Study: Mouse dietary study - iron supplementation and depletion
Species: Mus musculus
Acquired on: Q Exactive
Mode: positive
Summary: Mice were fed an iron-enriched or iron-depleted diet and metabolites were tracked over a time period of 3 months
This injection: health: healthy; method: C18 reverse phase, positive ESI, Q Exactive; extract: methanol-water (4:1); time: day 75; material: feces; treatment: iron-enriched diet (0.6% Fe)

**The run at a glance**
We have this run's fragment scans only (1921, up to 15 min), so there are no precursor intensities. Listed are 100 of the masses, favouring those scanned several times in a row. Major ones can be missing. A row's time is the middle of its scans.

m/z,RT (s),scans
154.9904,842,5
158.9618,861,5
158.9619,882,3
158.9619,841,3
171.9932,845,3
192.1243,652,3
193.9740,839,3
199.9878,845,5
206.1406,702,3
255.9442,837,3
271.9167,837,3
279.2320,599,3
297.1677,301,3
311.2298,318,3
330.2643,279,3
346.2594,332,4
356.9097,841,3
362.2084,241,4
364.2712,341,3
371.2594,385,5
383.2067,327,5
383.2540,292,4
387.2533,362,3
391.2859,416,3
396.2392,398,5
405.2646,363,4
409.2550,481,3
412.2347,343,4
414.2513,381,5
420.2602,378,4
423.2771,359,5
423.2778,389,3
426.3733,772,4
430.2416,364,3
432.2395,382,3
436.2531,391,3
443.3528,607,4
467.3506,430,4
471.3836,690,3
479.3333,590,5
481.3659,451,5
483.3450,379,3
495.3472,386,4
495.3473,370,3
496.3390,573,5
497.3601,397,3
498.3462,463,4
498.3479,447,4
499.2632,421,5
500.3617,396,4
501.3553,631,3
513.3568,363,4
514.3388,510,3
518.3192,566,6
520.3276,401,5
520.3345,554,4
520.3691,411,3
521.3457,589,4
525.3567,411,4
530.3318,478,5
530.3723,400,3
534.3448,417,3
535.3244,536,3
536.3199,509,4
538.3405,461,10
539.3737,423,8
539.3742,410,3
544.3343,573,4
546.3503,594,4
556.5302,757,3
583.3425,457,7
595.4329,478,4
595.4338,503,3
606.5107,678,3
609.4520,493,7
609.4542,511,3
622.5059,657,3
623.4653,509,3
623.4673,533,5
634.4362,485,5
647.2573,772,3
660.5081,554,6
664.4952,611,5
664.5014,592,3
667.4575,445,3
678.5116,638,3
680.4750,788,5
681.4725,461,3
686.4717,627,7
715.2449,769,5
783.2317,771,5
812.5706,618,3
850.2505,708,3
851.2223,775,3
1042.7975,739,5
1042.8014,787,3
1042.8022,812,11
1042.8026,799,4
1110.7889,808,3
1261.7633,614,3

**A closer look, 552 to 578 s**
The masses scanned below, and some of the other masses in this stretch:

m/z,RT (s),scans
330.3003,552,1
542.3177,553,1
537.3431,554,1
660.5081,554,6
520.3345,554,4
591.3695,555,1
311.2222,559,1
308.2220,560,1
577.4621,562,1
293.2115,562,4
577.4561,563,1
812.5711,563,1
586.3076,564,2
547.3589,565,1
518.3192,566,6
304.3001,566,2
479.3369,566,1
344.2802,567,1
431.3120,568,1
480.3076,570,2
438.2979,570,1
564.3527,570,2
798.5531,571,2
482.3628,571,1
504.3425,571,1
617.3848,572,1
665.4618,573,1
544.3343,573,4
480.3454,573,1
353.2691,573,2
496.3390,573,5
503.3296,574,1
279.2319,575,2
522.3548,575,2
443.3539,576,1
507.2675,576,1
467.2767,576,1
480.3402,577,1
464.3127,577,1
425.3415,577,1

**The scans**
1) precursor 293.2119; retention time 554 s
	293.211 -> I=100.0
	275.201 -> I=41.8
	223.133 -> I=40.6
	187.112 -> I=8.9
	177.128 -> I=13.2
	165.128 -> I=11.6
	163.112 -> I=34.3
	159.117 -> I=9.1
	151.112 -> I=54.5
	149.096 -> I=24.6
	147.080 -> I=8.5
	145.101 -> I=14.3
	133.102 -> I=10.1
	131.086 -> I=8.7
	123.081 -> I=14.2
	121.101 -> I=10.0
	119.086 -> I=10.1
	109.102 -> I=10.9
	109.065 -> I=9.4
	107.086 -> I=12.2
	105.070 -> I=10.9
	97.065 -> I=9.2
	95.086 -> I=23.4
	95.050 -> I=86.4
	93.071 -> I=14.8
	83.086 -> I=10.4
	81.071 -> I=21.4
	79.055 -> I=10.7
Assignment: Composition C18H29O3+; not identified further. Estimated probability 1.00.
Peak assignments:
293.211 = C18H29O3+ (precursor)
275.201 = C18H27O2+ (loss of H2O)
223.133 = C13H19O3+ (loss of C5H10)
177.128 = C12H17O+
165.128 = C11H17O+
163.112 = C11H15O+
159.117 = C12H15+
151.112 = C10H15O+
149.096 = C10H13O+
147.080 = C10H11O+
145.101 = C11H13+
133.102 = C10H13+
131.086 = C10H11+
123.081 = C8H11O+
121.101 = C9H13+
119.086 = C9H11+
109.102 = C8H13+
109.065 = C7H9O+
107.086 = C8H11+
105.070 = C8H9+
97.065 = C6H9O+
95.086 = C7H11+
95.050 = C6H7O+
93.071 = C7H9+
83.086 = C6H11+
81.071 = C6H9+
79.055 = C6H7+

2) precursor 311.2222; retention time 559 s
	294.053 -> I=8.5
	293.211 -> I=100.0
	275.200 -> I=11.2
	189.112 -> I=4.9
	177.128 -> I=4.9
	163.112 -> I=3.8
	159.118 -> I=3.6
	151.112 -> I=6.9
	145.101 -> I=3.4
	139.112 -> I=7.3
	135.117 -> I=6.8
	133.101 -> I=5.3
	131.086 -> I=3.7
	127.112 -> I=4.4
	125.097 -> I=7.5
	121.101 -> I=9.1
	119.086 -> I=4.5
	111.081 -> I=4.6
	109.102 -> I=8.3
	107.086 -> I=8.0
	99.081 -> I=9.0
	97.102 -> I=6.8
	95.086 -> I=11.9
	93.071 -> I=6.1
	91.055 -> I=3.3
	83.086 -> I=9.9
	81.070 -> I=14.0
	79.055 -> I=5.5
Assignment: Composition C18H31O4+; not identified further. Estimated probability 1.00.
Peak assignments:
293.211 = C18H29O3+ (loss of H2O)
189.112 = C9H17O4+
177.128 = C12H17O+
151.112 = C10H15O+
139.112 = C9H15O+
135.117 = C10H15+
133.101 = C10H13+
127.112 = C8H15O+
125.097 = C8H13O+
121.101 = C9H13+
119.086 = C9H11+
111.081 = C7H11O+
109.102 = C8H13+
107.086 = C8H11+
99.081 = C6H11O+
97.102 = C7H13+
95.086 = C7H11+
93.071 = C7H9+
83.086 = C6H11+
81.070 = C6H9+
79.055 = C6H7+

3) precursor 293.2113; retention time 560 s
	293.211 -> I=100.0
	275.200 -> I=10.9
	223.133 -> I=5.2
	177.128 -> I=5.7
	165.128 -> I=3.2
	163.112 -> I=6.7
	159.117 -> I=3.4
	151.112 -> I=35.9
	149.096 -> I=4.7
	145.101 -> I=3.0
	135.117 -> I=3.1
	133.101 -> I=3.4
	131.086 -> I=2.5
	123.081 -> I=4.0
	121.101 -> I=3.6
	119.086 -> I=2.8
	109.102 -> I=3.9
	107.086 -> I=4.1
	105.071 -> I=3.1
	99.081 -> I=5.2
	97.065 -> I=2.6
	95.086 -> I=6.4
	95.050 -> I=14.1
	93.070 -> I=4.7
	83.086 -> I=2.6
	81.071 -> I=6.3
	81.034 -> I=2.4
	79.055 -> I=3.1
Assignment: Composition C18H29O3+; not identified further. Estimated probability 1.00.
Peak assignments:
293.211 = C18H29O3+ (precursor)
275.200 = C18H27O2+ (loss of H2O)
223.133 = C13H19O3+ (loss of C5H10)
177.128 = C12H17O+
165.128 = C11H17O+
163.112 = C11H15O+
159.117 = C12H15+
151.112 = C10H15O+
149.096 = C10H13O+
145.101 = C11H13+
135.117 = C10H15+
133.101 = C10H13+
131.086 = C10H11+
123.081 = C8H11O+
121.101 = C9H13+
119.086 = C9H11+
109.102 = C8H13+
107.086 = C8H11+
105.071 = C8H9+
99.081 = C6H11O+
97.065 = C6H9O+
95.086 = C7H11+
95.050 = C6H7O+
93.070 = C7H9+
83.086 = C6H11+
81.071 = C6H9+
81.034 = C5H5O+
79.055 = C6H7+

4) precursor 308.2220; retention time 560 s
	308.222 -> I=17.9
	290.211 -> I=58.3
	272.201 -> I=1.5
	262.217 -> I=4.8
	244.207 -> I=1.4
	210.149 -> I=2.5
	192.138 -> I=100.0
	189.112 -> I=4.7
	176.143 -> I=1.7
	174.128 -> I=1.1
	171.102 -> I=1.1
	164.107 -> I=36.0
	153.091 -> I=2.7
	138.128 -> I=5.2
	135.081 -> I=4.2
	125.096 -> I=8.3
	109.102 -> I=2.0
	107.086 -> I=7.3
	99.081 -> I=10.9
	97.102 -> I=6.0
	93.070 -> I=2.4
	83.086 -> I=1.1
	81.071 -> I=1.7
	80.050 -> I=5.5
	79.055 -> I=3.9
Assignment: Ion C18H30NO3+, likely [M+H]+ of C18H29NO3; structure open. Estimated probability 0.97.
Structure candidates for C18H29NO3 [M+H]+, most likely first:
CCCCCc1ccc(C(=O)CCCCCCCC(=O)O)[nH]1 (in silico) (0.18)
none of these (0.82)
Peak assignments:
308.222 = C18H30NO3+ (precursor)
290.211 = C18H28NO2+ (loss of H2O)
262.217 = C17H28NO+ (loss of CH2O2)
192.138 = C12H18NO+
164.107 = C10H14NO+
138.128 = C9H16N+
135.081 = C9H11O+
125.096 = C8H13O+
107.086 = C8H11+
99.081 = C6H11O+
97.102 = C7H13+
80.050 = C5H6N+

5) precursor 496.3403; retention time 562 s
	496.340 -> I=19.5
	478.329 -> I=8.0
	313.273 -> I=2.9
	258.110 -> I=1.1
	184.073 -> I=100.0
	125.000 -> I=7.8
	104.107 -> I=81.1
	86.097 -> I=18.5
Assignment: Lipid: LPC 16:0 (C24H50NO7P, [M+H]+). Branching and the place of the chain on the backbone are not determined.
Peak assignments:
496.340 = C24H51NO7P+ (precursor)
478.329 = C24H49NO6P+ (loss of H2O)
184.073 = C5H15NO4P+
125.000 = C2H6O4P+
104.107 = C5H14NO+
86.097 = C5H12N+

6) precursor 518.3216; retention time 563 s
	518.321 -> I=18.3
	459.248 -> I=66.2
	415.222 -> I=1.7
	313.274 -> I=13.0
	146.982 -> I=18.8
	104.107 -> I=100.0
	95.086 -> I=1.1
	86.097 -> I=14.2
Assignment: [M+Na]+ of LPC 16:0, C24H50NO7P; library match, given at the level the spectrum supports. Compound class: lysophosphatidylcholine.
Peak assignments:
518.321 = C24H50NNaO7P+ (precursor)
459.248 = C21H41NaO7P+ (loss of C3H9N)
415.222 = C19H37NaO6P+
313.274 = C19H37O3+
146.982 = C2H5NaO4P+
104.107 = C5H14NO+
95.086 = C7H11+
86.097 = C5H12N+

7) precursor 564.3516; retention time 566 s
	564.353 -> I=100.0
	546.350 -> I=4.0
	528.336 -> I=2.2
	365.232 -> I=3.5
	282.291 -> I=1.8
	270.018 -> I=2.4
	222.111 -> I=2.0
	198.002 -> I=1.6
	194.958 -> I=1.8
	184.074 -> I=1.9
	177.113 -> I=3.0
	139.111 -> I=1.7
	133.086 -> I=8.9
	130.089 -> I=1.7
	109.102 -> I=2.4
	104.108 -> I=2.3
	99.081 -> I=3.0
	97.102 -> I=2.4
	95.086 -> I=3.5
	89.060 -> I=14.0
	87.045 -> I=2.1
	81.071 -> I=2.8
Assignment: Tentative composition C31H50NO8+. This scan alone may not settle the call. Estimated probability 0.79.
Peak assignments:
564.353 = C31H50NO8+ (precursor)
528.336 = C31H46NO6+ (loss of 2 H2O)
139.111 = C9H15O+
109.102 = C8H13+
104.108 = C5H14NO+
99.081 = C6H11O+
97.102 = C7H13+
95.086 = C7H11+
87.045 = C4H7O2+
81.071 = C6H9+

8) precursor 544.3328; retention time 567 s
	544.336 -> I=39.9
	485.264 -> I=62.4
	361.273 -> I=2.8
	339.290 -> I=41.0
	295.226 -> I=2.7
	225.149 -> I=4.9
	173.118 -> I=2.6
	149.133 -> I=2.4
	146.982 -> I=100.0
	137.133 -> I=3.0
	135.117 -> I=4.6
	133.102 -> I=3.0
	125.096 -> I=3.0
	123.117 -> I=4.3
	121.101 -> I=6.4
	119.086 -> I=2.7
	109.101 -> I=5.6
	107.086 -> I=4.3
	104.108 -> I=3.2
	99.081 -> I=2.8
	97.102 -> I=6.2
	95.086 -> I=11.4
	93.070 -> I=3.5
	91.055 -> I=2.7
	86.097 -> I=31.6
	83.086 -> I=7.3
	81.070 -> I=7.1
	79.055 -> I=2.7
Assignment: Low-mass fragments fit 121.101 C9H13+, 109.101 C8H13+, 97.102 C7H13+, 95.086 C7H11+, 86.097 C5H12N+, 83.086 C6H11+, 81.070 C6H9+. Commonly read as 86.097 (leucine or isoleucine immonium), though other structures fit. No formula scored well. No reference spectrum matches.

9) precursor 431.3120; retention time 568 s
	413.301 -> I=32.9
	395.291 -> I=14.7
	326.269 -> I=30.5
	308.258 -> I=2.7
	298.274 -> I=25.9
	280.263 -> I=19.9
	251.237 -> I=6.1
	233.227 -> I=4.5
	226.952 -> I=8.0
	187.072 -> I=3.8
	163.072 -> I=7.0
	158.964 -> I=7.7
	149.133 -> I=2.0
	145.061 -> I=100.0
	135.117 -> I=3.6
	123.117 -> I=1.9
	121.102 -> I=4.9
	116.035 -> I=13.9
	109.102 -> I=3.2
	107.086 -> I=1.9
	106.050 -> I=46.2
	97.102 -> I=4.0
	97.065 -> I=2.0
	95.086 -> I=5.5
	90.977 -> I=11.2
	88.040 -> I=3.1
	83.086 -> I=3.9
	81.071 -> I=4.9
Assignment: Ion C22H43N2O6+, likely [M+H]+ of C22H42N2O6; structure open. Estimated probability 1.00. Likely class: Carboxylic acids and derivatives.
Peak assignments:
413.301 = C22H41N2O5+ (loss of H2O)
395.291 = C22H39N2O4+ (loss of 2 H2O)
326.269 = C19H36NO3+
298.274 = C18H36NO2+
280.263 = C18H34NO+
233.227 = C17H29+
163.072 = C5H11N2O4+
145.061 = C5H9N2O3+
121.102 = C9H13+
116.035 = C4H6NO3+
106.050 = C3H8NO3+
97.102 = C7H13+
95.086 = C7H11+
81.071 = C6H9+

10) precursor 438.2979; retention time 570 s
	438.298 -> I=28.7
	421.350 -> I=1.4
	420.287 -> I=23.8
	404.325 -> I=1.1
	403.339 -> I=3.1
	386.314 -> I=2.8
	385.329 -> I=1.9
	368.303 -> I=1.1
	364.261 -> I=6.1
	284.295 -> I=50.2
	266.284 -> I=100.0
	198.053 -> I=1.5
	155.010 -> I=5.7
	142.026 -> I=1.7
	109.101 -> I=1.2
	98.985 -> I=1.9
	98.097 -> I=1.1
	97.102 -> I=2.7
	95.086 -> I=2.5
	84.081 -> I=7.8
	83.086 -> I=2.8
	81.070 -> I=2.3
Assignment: LPE O-16:1, C21H44NO6P, [M+H]+ (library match). Compound class: ether lysophosphatidylethanolamine.
Peak assignments:
438.298 = C21H45NO6P+ (precursor)
420.287 = C21H43NO5P+ (loss of H2O)
364.261 = C18H39NO4P+ (loss of C3H6O2)
284.295 = C18H38NO+
266.284 = C18H36N+
198.053 = C5H13NO5P+
155.010 = C3H8O5P+
142.026 = C2H9NO4P+
98.985 = H4O4P+
98.097 = C6H12N+
97.102 = C7H13+
95.086 = C7H11+
84.081 = C5H10N+
83.086 = C6H11+
81.070 = C6H9+

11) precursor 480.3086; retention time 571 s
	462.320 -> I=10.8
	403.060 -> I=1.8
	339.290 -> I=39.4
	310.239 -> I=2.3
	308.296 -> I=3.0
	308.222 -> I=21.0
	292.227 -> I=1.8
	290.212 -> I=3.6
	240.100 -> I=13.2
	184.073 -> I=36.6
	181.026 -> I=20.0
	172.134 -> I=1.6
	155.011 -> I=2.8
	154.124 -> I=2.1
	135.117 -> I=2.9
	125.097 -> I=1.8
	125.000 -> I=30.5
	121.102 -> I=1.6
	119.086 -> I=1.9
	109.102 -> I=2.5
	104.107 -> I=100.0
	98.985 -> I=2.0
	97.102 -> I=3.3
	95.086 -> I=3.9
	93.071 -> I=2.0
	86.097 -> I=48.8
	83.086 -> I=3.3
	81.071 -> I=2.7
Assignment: Composition C23H47NO7P+; not identified further. Estimated probability 1.00. Likely class: Glycerophospholipids.
Peak assignments:
339.290 = C21H39O3+
240.100 = C8H19NO5P+
184.073 = C5H15NO4P+
181.026 = C5H10O5P+
125.000 = C2H6O4P+
104.107 = C5H14NO+
86.097 = C5H12N+

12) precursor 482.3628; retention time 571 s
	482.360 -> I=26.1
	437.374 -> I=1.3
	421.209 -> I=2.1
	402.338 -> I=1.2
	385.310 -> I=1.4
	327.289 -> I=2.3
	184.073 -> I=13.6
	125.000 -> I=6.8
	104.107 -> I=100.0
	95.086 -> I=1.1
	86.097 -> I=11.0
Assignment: Probably LPC O-16:0, C24H52NO6P, as [M+H]+. Estimated probability 0.84.
Peak assignments:
482.360 = C24H53NO6P+ (precursor)
184.073 = C5H15NO4P+
125.000 = C2H6O4P+
104.107 = C5H14NO+
86.097 = C5H12N+

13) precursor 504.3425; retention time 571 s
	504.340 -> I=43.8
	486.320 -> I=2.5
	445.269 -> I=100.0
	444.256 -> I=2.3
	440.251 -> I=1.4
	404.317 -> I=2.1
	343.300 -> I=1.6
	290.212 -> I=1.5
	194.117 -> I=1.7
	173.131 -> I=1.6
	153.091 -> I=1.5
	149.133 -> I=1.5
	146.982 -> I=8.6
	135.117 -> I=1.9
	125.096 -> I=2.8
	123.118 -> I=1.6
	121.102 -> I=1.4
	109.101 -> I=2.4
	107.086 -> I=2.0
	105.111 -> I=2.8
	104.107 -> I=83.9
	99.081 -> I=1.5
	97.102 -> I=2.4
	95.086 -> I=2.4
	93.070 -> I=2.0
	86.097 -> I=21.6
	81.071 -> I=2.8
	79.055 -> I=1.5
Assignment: Composition C24H52NNaO6P+; not identified further. Estimated probability 1.00. Likely class: Glycerophospholipids.
Peak assignments:
504.340 = C24H52NNaO6P+ (precursor)
146.982 = C2H5NaO4P+
104.107 = C5H14NO+
86.097 = C5H12N+

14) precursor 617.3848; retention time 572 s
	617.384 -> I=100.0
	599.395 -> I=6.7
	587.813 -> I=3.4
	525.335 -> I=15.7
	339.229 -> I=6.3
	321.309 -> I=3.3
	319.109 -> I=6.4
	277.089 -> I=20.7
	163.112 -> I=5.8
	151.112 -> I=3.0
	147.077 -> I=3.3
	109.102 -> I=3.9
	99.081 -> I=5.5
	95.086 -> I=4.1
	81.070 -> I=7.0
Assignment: Low-mass fragments fit 147.077 C5H11N2O3+, 109.102 C8H13+, 99.081 C6H11O+, 95.086 C7H11+, 81.070 C6H9+. No formula scored well. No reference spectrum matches.

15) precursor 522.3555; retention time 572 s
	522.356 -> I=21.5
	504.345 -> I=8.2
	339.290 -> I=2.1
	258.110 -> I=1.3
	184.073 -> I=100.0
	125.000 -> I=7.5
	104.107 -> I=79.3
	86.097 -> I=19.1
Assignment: Lipid: LPC 18:1 (C26H52NO7P, [M+H]+). Double-bond position and branching are not determined.
Peak assignments:
522.356 = C26H53NO7P+ (precursor)
504.345 = C26H51NO6P+ (loss of H2O)
184.073 = C5H15NO4P+
125.000 = C2H6O4P+
104.107 = C5H14NO+
86.097 = C5H12N+

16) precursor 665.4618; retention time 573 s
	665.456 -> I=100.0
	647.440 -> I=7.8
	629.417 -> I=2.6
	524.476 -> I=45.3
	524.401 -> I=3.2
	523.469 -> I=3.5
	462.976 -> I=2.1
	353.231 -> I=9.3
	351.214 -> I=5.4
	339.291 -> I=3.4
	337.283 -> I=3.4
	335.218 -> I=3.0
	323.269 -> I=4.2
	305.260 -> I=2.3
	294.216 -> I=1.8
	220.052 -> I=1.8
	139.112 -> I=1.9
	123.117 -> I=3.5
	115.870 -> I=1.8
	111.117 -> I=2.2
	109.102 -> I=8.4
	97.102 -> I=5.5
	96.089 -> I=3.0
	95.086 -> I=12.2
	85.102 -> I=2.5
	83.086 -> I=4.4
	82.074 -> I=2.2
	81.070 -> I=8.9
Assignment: Low-mass fragments fit 123.117 C9H15+, 109.102 C8H13+, 97.102 C7H13+, 95.086 C7H11+, 85.102 C6H13+, 83.086 C6H11+, 81.070 C6H9+. No formula scored well. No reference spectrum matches.

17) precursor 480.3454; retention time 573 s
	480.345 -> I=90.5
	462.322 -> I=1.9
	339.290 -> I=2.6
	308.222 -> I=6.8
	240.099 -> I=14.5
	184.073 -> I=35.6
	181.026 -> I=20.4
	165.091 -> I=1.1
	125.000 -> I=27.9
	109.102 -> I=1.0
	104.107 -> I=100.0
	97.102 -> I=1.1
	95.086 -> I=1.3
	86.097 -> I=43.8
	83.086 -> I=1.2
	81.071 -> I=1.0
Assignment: Ion C24H51NO6P+, likely [M+H]+ of C24H50NO6P; structure open. Estimated probability 0.97. Likely class: Glycerophospholipids.
Peak assignments:
480.345 = C24H51NO6P+ (precursor)
240.099 = C8H19NO5P+
184.073 = C5H15NO4P+
181.026 = C5H10O5P+
125.000 = C2H6O4P+
104.107 = C5H14NO+
86.097 = C5H12N+

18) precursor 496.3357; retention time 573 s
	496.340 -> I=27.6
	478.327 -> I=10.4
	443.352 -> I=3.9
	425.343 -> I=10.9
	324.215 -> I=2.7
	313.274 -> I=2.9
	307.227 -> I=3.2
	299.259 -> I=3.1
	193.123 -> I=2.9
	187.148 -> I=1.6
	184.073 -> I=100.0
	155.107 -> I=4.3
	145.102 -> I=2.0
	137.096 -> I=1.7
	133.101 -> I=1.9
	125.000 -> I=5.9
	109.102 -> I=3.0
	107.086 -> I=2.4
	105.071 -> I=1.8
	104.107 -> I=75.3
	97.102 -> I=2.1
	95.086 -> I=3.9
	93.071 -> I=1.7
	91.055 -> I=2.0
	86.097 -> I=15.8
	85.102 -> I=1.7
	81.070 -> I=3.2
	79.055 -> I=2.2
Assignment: Mass differences fit H2O to 478.327. Low-mass fragments fit 104.107 C5H14NO+, 86.097 C5H12N+. Commonly read as 104.107 (choline), though other structures fit. No formula scored well. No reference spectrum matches.

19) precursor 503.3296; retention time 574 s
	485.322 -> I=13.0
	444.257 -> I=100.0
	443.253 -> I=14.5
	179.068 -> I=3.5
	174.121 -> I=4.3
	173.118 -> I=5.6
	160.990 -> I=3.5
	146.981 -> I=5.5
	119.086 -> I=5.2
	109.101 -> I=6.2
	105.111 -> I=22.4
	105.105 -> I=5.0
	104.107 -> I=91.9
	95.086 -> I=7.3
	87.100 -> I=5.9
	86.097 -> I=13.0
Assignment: Tentative composition C24H50NNaO6P+. The selected precursor is its M+1 isotope peak.

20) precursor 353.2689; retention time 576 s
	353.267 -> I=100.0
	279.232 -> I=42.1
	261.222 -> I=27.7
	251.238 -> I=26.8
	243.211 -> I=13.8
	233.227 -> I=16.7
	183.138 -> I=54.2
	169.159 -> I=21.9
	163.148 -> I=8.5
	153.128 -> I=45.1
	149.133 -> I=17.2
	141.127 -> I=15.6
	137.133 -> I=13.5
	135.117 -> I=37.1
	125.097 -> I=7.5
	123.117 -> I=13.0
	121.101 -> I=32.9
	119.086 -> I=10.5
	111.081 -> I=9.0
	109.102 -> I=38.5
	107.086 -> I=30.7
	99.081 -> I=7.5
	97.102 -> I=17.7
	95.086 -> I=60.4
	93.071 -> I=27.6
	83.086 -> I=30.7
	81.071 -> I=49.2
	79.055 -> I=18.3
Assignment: Tentative: MG 18:3 (C21H36O4, [M+H]+). (monoacylglycerol).
Peak assignments:
353.267 = C21H37O4+ (precursor)
261.222 = C18H29O+ (loss of C3H8O3)
243.211 = C18H27+
233.227 = C17H29+
163.148 = C12H19+
149.133 = C11H17+
137.133 = C10H17+
135.117 = C10H15+
123.117 = C9H15+
121.101 = C9H13+
119.086 = C9H11+
111.081 = C7H11O+
109.102 = C8H13+
107.086 = C8H11+
99.081 = C6H11O+
97.102 = C7H13+
95.086 = C7H11+
93.071 = C7H9+
83.086 = C6H11+
81.071 = C6H9+
79.055 = C6H7+

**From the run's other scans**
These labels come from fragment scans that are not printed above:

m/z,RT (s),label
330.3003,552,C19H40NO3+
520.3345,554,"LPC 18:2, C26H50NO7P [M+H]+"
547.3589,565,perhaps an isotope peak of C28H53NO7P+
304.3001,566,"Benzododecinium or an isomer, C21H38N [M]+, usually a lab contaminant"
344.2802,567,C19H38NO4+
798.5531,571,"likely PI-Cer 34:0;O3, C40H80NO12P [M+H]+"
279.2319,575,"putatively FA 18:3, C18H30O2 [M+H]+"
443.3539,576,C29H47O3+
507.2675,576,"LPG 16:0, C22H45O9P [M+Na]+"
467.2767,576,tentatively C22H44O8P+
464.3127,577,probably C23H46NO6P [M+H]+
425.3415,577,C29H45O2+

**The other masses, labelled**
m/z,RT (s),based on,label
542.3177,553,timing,probably [M+Na]+ of the molecule that gives 520.3345 (LPC 18:2)
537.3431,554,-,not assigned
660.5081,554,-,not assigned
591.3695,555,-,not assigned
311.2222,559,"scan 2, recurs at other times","C18H31O4+ (perhaps background, or a peak's tail)"
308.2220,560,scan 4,probably C18H29NO3 [M+H]+
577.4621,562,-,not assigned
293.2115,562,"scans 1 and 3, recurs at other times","C18H29O3+ (perhaps background, or a peak's tail)"
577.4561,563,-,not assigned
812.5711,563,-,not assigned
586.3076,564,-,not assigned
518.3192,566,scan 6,"putatively LPC 16:0, C24H50NO7P [M+Na]+"
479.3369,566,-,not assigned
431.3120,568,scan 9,probably C22H42N2O6 [M+H]+
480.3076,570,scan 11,C23H47NO7P+
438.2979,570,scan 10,"putatively LPE O-16:1, C21H44NO6P [M+H]+"
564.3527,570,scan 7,tentatively C31H50NO8+
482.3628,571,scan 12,"likely LPC O-16:0, C24H52NO6P [M+H]+"
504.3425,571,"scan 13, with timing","C24H52NNaO6P+, though it may just be [M+H-H2O]+ of the molecule that gives 522.3548 (LPC 18:1)"
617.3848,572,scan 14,not assigned
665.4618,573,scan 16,not assigned
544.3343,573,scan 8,not assigned
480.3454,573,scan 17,probably C24H50NO6P [M+H]+
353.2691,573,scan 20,"tentatively MG 18:3 or an isomer, C21H36O4 [M+H]+"
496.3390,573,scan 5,"LPC 16:0, C24H50NO7P [M+H]+"
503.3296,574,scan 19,perhaps an isotope peak of C24H50NNaO6P+
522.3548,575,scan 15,"LPC 18:1, C26H52NO7P [M+H]+"
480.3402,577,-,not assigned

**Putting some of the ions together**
- At 554 s, 2 masses probably come from one molecule, LPC 18:2 (C26H50NO7P): 520.3345 [M+H]+ and 542.3177 [M+Na]+.